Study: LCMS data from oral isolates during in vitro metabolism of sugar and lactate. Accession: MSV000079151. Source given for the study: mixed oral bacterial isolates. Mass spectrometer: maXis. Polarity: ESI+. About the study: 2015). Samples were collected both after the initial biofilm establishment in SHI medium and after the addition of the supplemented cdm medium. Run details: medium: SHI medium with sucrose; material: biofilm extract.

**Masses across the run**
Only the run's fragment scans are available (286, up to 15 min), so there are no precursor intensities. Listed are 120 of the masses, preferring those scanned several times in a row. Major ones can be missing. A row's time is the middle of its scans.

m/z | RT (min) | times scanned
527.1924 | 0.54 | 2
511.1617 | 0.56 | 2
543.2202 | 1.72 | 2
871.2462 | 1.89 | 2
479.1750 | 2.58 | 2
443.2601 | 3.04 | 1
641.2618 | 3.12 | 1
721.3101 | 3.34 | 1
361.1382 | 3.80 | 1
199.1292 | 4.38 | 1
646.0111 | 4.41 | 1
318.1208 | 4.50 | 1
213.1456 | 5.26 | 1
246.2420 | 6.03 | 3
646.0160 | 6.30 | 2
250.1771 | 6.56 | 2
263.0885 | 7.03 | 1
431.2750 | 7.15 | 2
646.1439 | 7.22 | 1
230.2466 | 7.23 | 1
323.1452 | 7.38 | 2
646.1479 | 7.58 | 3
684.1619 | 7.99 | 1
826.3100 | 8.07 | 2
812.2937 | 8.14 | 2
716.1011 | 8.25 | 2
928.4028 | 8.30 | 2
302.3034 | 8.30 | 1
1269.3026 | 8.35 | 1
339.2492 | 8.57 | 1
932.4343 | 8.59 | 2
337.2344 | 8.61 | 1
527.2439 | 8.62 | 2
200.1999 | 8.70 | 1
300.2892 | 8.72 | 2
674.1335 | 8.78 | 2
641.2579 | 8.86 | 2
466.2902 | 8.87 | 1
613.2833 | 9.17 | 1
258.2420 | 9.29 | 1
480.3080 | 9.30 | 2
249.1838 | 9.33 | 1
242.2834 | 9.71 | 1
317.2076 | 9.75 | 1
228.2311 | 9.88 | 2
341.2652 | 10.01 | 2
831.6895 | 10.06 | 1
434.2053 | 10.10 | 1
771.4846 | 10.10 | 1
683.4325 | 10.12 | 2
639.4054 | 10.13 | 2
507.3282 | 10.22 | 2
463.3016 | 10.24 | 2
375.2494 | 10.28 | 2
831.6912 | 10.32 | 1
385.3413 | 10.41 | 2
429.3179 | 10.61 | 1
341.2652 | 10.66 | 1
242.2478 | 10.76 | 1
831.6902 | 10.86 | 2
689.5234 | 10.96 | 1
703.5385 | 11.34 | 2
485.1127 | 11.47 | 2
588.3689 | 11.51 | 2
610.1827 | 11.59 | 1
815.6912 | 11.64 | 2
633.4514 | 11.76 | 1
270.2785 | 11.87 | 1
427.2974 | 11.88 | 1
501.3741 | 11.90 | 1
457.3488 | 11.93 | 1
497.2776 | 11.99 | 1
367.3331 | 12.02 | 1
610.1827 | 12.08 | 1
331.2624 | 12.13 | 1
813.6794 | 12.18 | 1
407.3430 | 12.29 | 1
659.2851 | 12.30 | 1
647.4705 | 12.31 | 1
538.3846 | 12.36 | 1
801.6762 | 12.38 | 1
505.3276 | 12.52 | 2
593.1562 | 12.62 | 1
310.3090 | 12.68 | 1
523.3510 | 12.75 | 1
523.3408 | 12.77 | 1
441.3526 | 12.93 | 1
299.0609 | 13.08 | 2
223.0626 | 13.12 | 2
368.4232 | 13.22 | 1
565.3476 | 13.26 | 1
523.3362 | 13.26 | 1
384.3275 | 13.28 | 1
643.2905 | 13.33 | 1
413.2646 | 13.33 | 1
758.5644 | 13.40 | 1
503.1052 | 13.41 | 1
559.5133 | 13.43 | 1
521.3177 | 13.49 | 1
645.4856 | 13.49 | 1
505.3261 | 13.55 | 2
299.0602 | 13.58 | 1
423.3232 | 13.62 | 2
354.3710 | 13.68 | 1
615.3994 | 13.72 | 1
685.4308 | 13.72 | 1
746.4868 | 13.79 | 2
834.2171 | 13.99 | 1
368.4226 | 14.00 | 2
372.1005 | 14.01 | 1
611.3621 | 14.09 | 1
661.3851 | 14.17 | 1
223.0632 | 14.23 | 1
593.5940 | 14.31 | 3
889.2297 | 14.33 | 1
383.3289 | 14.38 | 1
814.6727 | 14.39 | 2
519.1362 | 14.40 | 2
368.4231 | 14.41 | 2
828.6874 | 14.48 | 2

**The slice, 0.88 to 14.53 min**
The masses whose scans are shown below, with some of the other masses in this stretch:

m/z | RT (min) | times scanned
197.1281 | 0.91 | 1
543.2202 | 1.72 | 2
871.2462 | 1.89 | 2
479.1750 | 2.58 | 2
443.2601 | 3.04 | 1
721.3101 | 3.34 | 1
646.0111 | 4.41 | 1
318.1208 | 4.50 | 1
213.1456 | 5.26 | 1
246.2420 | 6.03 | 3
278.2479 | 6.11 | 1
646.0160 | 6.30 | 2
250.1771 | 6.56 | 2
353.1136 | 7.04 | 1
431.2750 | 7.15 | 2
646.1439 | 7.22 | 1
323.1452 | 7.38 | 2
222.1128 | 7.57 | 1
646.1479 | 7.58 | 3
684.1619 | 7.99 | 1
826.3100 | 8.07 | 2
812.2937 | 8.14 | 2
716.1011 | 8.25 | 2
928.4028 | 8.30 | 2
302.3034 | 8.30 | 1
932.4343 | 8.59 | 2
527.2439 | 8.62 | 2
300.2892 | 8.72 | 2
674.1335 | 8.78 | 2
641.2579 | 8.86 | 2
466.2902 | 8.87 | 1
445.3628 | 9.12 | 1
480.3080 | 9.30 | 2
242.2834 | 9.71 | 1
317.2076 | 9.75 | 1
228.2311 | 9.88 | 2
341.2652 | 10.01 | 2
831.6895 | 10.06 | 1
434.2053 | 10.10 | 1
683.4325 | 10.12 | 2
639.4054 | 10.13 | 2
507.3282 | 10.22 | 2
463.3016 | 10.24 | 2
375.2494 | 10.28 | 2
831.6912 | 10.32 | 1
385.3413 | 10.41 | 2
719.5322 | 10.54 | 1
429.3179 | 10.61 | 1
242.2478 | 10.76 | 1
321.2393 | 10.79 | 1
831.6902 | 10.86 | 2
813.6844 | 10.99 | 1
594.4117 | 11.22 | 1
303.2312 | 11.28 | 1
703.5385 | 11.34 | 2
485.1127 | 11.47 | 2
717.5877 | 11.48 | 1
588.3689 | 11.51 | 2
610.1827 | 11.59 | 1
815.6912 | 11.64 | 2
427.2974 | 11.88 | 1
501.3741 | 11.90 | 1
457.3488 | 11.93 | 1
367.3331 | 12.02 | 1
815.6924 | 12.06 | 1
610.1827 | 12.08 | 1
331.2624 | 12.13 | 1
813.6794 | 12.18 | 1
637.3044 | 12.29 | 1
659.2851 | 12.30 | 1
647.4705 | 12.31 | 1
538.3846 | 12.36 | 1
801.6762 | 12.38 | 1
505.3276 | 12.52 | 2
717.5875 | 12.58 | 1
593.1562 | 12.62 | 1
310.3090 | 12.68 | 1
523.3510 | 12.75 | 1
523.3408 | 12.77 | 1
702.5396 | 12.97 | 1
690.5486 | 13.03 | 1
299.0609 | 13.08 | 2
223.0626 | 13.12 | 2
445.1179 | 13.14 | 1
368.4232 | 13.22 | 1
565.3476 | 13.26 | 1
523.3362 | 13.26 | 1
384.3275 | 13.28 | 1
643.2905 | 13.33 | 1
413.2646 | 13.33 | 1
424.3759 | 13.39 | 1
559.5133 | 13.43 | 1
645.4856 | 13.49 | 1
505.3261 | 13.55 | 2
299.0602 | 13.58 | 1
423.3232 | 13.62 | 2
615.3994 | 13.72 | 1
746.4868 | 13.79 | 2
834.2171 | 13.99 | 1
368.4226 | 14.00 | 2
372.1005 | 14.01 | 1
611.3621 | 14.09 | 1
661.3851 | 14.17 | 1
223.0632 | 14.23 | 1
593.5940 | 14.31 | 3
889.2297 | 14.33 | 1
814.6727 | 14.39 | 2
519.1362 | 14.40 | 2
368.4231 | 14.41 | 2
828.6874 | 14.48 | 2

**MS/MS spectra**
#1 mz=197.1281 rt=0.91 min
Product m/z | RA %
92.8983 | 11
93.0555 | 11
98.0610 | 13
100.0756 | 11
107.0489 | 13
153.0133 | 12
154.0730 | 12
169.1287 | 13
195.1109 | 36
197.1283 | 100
Tentative formulas, best first: C10H17N2O2+, score 0.61. Under C10H17N2O2+: peaks explained: 107.0489 C7H7O+, 100.0756 C5H10NO+, 98.0610 C5H8NO+.

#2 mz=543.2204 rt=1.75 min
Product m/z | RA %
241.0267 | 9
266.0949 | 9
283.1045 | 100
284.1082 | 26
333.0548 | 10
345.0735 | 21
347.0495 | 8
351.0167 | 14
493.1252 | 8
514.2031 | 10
The ion is C28H32N4NaO6+. This scan alone may not settle the call. Estimated probability 0.91.
Peaks: 333.0548 C15H10N4NaO4+ | 347.0495 C18H12NaO6+ (C10H20N4 lost)

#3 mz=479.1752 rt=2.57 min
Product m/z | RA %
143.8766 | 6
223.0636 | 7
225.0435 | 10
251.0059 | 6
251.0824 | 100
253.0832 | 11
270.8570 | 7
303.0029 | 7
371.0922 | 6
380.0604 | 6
Likely formula C10H16N2O2S ([2M+Na]+, ion C20H32N4NaO4S2+). Another ion of the same compound would help confirm this. Estimated probability 0.80.

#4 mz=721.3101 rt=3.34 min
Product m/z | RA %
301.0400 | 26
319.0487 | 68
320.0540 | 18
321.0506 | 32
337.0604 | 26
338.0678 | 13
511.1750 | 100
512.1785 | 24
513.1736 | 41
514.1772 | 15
Tentative formulas, best first: C36H49O15+, score 0.29.

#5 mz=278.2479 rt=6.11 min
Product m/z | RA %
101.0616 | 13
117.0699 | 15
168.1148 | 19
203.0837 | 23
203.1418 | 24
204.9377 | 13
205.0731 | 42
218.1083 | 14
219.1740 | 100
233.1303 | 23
Mass differences fit C3H9N to 219.1740.

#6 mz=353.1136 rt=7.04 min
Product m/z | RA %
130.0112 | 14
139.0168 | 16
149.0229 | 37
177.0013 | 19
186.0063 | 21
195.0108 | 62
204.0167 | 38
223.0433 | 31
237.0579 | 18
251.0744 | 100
Reads as calcium adduct ion (CaC16H22N2O3Na+). Estimated probability 0.59.

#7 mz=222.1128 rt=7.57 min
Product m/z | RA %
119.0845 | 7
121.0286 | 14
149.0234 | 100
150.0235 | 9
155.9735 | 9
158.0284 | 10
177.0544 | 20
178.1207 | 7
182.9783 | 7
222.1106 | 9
The ion is C12H16NO3+. Estimated probability 0.90.
Peaks: 119.0845 C9H11+ (C3H5NO3 lost) | 121.0286 C7H5O2+ (C5H11NO lost) | 149.0234 C8H5O3+ (C4H11N lost) | 177.0544 C10H9O3+ (C2H7N lost) | 178.1207 C11H16NO+ (CO2 lost) | 222.1106 C12H16NO3+ (precursor)

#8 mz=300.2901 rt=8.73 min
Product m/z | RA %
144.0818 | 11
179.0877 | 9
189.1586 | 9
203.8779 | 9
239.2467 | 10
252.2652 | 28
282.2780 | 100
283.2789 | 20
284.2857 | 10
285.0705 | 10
Likely formula C18H37NO2 ([M+H]+, ion C18H38NO2+). Estimated probability 0.85.
Peaks: 252.2652 C17H34N+ (CH4O2 lost) | 282.2780 C18H36NO+ (H2O lost)

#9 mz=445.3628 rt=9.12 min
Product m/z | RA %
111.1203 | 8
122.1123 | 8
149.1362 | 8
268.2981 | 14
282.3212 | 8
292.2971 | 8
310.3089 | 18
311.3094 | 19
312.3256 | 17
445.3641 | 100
Unassigned.

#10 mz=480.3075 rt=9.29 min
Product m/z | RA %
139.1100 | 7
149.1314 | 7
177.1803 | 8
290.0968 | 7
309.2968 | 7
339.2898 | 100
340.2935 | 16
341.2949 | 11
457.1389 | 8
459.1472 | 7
The ion is C23H47NO7P+. Estimated probability 0.93. Likely class: Glycerophospholipids.
Peaks: 139.1100 C9H15O+ | 149.1314 C11H17+ | 339.2898 C21H39O3+ (C2H8NO4P lost)

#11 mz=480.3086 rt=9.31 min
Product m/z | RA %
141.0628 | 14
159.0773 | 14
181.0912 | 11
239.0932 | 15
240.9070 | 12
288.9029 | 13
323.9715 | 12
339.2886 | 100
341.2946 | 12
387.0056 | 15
lysophosphatidylethanolamine; LPE 18:1; C23H46NO7P; [M+H]+.
Peaks: 339.2886 C21H39O3+ (C2H8NO4P lost)

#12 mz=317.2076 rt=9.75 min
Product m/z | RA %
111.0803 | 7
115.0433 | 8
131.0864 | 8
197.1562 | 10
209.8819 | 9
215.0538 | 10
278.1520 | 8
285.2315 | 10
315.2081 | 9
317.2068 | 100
Best ion formula, uncertain: C18H30NaO3+. Another ion of the same compound would help confirm this.

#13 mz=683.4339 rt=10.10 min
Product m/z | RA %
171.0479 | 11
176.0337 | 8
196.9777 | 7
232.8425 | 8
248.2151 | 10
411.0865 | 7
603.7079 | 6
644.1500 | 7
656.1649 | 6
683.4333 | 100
Best ion formula, uncertain: C35H64NaO11+. Another ion of the same compound would help confirm this.

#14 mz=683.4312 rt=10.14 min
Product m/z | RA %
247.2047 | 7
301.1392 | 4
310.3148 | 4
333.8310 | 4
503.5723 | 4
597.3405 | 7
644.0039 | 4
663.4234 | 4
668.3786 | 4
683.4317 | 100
Best ion formula, uncertain: C35H64NaO11+. Another ion of the same compound would help confirm this.

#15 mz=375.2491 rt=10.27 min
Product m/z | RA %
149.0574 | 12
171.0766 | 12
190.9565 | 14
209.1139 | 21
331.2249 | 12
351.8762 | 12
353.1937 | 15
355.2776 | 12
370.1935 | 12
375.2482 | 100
Unassigned.

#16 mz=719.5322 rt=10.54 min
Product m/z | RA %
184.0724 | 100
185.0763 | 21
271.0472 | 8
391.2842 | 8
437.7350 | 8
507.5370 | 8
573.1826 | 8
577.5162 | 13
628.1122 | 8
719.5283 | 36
Tentatively the lipid PC 30:2 (C38H72NO8P, [M+NH4]+). This scan alone may not settle the call. Estimated probability 0.63.
Peaks: 184.0724 C5H15NO4P+ | 719.5283 C38H76N2O8P+ (precursor)

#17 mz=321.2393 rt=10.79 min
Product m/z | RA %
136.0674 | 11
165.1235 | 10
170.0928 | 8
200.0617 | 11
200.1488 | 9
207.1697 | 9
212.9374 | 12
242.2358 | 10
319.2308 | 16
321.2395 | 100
Best ion formula, uncertain: C18H34NaO3+. Another ion of the same compound would help confirm this.

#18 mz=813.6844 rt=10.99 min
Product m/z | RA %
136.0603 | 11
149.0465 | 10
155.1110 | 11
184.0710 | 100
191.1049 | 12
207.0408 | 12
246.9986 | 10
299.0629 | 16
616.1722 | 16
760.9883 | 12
Fragments are those of a sphingomyelin. Mass fits SM 42:2;O2, C47H93N2O6P, as [M+H]+.
Peaks: 184.0710 C5H15NO4P+ | 191.1049 C12H15O2+

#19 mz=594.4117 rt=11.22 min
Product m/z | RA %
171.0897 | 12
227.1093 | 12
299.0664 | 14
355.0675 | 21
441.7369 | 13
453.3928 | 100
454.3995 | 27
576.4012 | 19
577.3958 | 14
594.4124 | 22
Likely the lipid PE 25:0 (C30H60NO8P, [M+H]+). Estimated probability 0.75.
Peaks: 453.3928 C28H53O4+ (C2H8NO4P lost) | 576.4012 C30H59NO7P+ (H2O lost) | 594.4124 C30H61NO8P+ (precursor)

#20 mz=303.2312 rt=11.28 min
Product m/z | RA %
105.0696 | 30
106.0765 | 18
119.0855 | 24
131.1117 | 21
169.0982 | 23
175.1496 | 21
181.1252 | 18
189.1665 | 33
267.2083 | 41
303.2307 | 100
Best ion formula, uncertain: C20H31O2+. Some main peaks are unassigned, so the spectrum may be mixed.

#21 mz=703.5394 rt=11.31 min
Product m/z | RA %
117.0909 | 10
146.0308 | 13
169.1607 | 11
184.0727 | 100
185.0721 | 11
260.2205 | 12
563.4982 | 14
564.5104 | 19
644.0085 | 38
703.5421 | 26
Best ion formula, uncertain: C38H76N2O7P+. Estimated probability 0.58.
Peaks: 117.0909 C6H13O2+ | 184.0727 C5H15NO4P+ | 260.2205 C14H30NO3+ | 564.5104 C32H71NO4P+ (C6H5NO3 lost) | 703.5421 C38H76N2O7P+ (precursor)

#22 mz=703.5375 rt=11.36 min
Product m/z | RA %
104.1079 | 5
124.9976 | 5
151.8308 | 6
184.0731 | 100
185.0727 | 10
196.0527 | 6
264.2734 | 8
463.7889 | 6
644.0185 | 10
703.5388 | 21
Best ion formula, uncertain: C38H76N2O7P+. This scan alone may not settle the call. Estimated probability 0.74.
Peaks: 104.1079 C5H14NO+ | 124.9976 C4HN2O3+ | 703.5388 C38H76N2O7P+ (precursor)

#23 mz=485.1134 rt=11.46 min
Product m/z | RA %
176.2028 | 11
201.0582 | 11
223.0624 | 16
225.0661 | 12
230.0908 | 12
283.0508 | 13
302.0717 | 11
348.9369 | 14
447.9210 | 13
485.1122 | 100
Best ion formula, uncertain: C23H21F3N2NaO3S+. Another ion of the same compound would help confirm this. Estimated probability 0.81.

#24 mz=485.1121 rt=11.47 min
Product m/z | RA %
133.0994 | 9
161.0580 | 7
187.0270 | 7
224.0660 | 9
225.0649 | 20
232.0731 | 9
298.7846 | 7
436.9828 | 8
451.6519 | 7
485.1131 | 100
Best ion formula, uncertain: C23H21F3N2NaO3S+. Another ion of the same compound would help confirm this. Estimated probability 0.78.

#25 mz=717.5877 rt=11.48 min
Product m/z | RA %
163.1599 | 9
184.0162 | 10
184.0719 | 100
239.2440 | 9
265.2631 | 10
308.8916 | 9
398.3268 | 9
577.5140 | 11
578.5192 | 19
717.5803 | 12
Likely the lipid SM 35:1;O2 (C40H81N2O6P, [M+H]+). Estimated probability 0.75.
Peaks: 184.0162 C7H7NO3P+ | 184.0719 C5H15NO4P+ | 265.2631 C17H33N2+

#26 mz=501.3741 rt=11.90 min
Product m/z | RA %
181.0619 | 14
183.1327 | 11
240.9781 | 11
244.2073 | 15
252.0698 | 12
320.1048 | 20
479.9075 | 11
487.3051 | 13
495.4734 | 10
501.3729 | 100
Unassigned.

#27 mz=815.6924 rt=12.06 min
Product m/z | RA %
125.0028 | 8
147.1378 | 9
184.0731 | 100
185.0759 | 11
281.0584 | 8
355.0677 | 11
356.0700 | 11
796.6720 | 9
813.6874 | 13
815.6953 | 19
Tentatively the lipid SM 42:2;O2 (C47H93N2O6P, [M+H]+). What was isolated is the M+2 isotope of that ion. Estimated probability 0.62.

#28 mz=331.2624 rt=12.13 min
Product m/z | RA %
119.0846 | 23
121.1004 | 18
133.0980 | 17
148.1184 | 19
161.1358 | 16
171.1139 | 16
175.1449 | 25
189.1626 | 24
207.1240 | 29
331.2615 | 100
Best ion formula, uncertain: C22H35O2+. Some main peaks are unassigned, so the spectrum may be mixed.

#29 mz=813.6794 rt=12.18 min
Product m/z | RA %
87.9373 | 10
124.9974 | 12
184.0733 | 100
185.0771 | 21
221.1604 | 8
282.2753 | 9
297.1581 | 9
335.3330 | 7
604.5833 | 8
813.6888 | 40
Likely the lipid SM 42:2;O2 (C47H93N2O6P, [M+H]+). This scan alone may not settle the call. Estimated probability 0.80.
Peaks: 124.9974 C4HN2O3+ | 282.2753 C18H36NO+ | 335.3330 C23H43O+ | 604.5833 C36H79NO3P+ | 813.6888 C47H94N2O6P+ (precursor)

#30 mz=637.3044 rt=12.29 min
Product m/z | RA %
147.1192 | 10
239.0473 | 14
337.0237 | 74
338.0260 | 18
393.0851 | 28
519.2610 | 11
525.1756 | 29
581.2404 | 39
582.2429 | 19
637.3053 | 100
Best ion formula, uncertain: C33H51O8P2+. This scan alone may not settle the call. Estimated probability 0.70.
Structure candidates for C33H50O8P2 [M+H]+, most likely first: 0.30 CC(C)(C)c1ccc(OP2(=O)OCC3(CO2)COP(=O)(Oc2ccc(C(C)(C)C)cc2C(C)(C)C)OC3)c(C(C)(C)C)c1 | 0.70 other
Peaks: 393.0851 C15H23O8P2+ | 525.1756 C25H35O8P2+ (C8H16 lost) | 581.2404 C29H43O8P2+ (C4H8 lost) | 637.3053 C33H51O8P2+ (precursor)

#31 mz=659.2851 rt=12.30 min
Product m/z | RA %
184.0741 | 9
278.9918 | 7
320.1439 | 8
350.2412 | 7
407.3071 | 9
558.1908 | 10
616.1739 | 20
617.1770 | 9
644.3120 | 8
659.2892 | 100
Not annotated.

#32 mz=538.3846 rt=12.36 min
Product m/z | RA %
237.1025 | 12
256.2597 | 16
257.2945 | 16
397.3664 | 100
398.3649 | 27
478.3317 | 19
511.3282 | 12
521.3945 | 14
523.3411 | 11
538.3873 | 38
Tentative formulas, best first: C29H52N3O6+, score 0.15. Mass differences fit C2H8NO4P to 397.3664.

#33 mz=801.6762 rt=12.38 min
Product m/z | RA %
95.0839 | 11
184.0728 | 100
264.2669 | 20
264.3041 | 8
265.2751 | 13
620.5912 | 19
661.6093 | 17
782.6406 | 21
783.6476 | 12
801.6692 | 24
Not annotated.

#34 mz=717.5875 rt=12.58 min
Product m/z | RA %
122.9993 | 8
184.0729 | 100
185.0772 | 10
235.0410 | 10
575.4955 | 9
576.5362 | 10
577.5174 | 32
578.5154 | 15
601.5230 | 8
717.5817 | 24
Tentatively the lipid SM 35:1;O2 (C40H81N2O6P, [M+H]+). Estimated probability 0.60.
Peaks: 184.0729 C5H15NO4P+ | 576.5362 C37H70NO3+ | 717.5817 C40H82N2O6P+ (precursor)

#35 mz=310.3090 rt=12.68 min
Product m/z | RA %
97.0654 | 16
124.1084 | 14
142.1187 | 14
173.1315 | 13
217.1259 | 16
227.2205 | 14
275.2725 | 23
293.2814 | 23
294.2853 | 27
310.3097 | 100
The ion is C20H40NO+. This scan alone may not settle the call.

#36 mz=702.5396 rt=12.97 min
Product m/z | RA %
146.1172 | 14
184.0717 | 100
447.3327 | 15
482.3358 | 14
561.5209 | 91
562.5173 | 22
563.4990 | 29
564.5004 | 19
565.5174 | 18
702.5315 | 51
Mass differences fit C2H8NO4P to 561.5209.

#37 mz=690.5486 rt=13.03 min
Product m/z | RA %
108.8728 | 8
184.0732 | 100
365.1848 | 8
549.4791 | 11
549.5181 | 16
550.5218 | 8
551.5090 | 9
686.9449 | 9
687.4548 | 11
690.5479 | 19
Lipid: PC O-30:1 (C38H76NO7P, [M+H]+).
Peaks: 365.1848 C20H30O4P+ | 550.5218 C35H68NO3+ (C3H9O4P lost) | 690.5479 C38H77NO7P+ (precursor)

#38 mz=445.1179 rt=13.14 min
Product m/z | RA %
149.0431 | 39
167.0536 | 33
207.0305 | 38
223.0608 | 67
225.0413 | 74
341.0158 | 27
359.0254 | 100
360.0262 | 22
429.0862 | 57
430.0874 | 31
Likely siloxane background ion. This scan alone may not settle the call. Estimated probability 0.82.

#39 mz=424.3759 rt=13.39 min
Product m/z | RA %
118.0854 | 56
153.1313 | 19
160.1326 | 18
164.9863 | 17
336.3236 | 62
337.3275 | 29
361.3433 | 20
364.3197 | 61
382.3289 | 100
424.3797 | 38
Tentative formulas, best first: C26H50NO3+, score 0.12. Mass differences fit C3H6 to 382.3289. Low-mass fragments fit 118.0854 C5H12NO2+.

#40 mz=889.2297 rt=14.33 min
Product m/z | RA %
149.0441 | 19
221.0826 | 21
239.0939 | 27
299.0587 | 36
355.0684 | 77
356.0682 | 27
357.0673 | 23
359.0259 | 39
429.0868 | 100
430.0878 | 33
Likely siloxane background ion. Estimated probability 0.95.

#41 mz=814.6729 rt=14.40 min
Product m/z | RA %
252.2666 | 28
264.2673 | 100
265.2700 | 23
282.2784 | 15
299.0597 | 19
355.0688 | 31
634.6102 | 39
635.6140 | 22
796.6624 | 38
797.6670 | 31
Tentatively the lipid HexCer 41:1;O3 (C47H91NO9, [M+H]+). Estimated probability 0.58.
Peaks: 252.2666 C17H34N+ | 264.2673 C18H34N+ | 282.2784 C18H36NO+ | 634.6102 C41H80NO3+ (C6H12O6 lost) | 635.6140 C45H79O+ | 796.6624 C47H90NO8+ (H2O lost)

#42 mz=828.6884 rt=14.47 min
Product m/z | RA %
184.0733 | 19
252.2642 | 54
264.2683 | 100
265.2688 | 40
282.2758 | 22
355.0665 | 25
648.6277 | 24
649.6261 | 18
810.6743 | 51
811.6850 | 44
Tentatively the lipid HexCer 42:1;O3 (C48H93NO9, [M+H]+). This scan alone may not settle the call. Estimated probability 0.62.
Peaks: 264.2683 C18H34N+ | 282.2758 C18H36NO+ | 648.6277 C42H82NO3+ (C6H12O6 lost) | 649.6261 C46H81O+ | 810.6743 C48H92NO8+ (H2O lost)

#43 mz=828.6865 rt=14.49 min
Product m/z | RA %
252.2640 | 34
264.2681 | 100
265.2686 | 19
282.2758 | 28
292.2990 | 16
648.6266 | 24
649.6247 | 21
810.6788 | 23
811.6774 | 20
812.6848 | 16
Tentatively the lipid HexCer 42:1;O3 (C48H93NO9, [M+H]+). This scan alone may not settle the call. Estimated probability 0.62.
Peaks: 264.2681 C18H34N+ | 282.2758 C18H36NO+ | 292.2990 C20H38N+ | 648.6266 C42H82NO3+ (C6H12O6 lost) | 649.6247 C46H81O+ | 810.6788 C48H92NO8+ (H2O lost)

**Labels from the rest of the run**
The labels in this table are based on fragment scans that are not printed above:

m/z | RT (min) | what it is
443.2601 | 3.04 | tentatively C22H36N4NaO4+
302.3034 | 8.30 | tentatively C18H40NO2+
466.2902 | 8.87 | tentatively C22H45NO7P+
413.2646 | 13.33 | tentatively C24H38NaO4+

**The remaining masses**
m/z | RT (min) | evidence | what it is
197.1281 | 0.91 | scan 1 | no label
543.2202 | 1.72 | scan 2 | probably C28H32N4NaO6+
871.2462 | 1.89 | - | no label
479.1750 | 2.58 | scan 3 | probably C10H16N2O2S [2M+Na]+
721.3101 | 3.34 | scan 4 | no label
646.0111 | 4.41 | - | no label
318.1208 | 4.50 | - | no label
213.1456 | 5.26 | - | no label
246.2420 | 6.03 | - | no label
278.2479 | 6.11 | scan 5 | no label
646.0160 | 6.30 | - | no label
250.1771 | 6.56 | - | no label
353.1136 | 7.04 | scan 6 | probably a calcium adduct ion
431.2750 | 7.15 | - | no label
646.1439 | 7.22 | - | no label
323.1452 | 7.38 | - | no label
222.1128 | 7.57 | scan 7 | C12H16NO3+
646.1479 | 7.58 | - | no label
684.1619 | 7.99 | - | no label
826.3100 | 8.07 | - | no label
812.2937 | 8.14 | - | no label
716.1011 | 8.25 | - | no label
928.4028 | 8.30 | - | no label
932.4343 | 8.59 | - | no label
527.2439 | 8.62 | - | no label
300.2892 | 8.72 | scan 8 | probably C18H37NO2 [M+H]+
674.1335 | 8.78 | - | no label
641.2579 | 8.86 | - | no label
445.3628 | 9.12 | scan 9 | no label
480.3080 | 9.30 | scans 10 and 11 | LPE 18:1, C23H46NO7P [M+H]+
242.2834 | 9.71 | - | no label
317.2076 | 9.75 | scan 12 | tentatively C18H30NaO3+
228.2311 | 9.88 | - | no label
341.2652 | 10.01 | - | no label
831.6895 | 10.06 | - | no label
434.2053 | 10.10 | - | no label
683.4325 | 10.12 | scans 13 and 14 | tentatively C35H64NaO11+
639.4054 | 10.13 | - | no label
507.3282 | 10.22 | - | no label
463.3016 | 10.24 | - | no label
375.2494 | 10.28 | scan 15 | no label
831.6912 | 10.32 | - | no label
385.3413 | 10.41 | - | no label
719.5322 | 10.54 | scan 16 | tentatively PC 30:2, C38H72NO8P [M+NH4]+
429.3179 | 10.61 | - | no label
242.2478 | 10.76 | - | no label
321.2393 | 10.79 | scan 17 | tentatively C18H34NaO3+
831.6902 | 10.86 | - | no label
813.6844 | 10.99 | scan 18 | SM 42:2;O2, C47H93N2O6P [M+H]+
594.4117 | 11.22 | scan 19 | likely PE 25:0, C30H60NO8P [M+H]+
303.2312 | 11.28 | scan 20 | tentatively C20H31O2+ (the spectrum may be mixed)
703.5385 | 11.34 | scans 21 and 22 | tentatively C38H76N2O7P+
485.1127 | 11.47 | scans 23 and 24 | tentatively C23H21F3N2NaO3S+
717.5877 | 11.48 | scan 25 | likely SM 35:1;O2, C40H81N2O6P [M+H]+
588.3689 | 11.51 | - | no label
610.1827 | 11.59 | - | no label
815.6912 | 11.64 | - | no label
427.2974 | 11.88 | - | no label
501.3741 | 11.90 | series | likely a PEG-type polymer or detergent, in a series with steps of C2H4O
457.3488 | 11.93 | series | likely a PEG-type polymer or detergent, in a series with steps of C2H4O
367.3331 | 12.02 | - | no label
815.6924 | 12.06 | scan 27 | perhaps an isotope peak of C47H94N2O6P+
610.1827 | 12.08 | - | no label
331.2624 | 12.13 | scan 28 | tentatively C22H35O2+ (the spectrum may be mixed)
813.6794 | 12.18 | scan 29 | likely SM 42:2;O2, C47H93N2O6P [M+H]+
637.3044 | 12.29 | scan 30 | tentatively C33H51O8P2+
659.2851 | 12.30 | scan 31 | no label
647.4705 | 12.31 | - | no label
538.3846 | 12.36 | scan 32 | no label
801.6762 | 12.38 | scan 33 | no label
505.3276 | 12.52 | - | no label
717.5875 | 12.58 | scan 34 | tentatively SM 35:1;O2, C40H81N2O6P [M+H]+
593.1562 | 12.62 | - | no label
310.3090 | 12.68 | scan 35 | probably C20H40NO+
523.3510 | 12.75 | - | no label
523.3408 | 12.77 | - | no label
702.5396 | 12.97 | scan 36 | no label
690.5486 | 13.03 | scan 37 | PC O-30:1, C38H76NO7P [M+H]+
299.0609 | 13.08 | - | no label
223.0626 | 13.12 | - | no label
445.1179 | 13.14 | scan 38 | probably a siloxane background ion
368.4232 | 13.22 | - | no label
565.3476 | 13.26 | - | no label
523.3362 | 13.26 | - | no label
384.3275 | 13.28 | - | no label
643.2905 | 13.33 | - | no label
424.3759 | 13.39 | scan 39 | no label
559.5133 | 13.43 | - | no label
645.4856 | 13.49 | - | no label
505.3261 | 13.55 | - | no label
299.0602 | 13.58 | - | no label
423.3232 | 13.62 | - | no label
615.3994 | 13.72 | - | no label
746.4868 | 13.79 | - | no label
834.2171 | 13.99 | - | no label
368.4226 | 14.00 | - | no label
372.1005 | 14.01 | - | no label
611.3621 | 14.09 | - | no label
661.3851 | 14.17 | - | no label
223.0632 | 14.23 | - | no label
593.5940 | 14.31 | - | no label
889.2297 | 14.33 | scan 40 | probably a siloxane background ion
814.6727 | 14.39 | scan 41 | tentatively HexCer 41:1;O3, C47H91NO9 [M+H]+
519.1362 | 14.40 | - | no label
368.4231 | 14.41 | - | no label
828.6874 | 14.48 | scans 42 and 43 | tentatively HexCer 42:1;O3, C48H93NO9 [M+H]+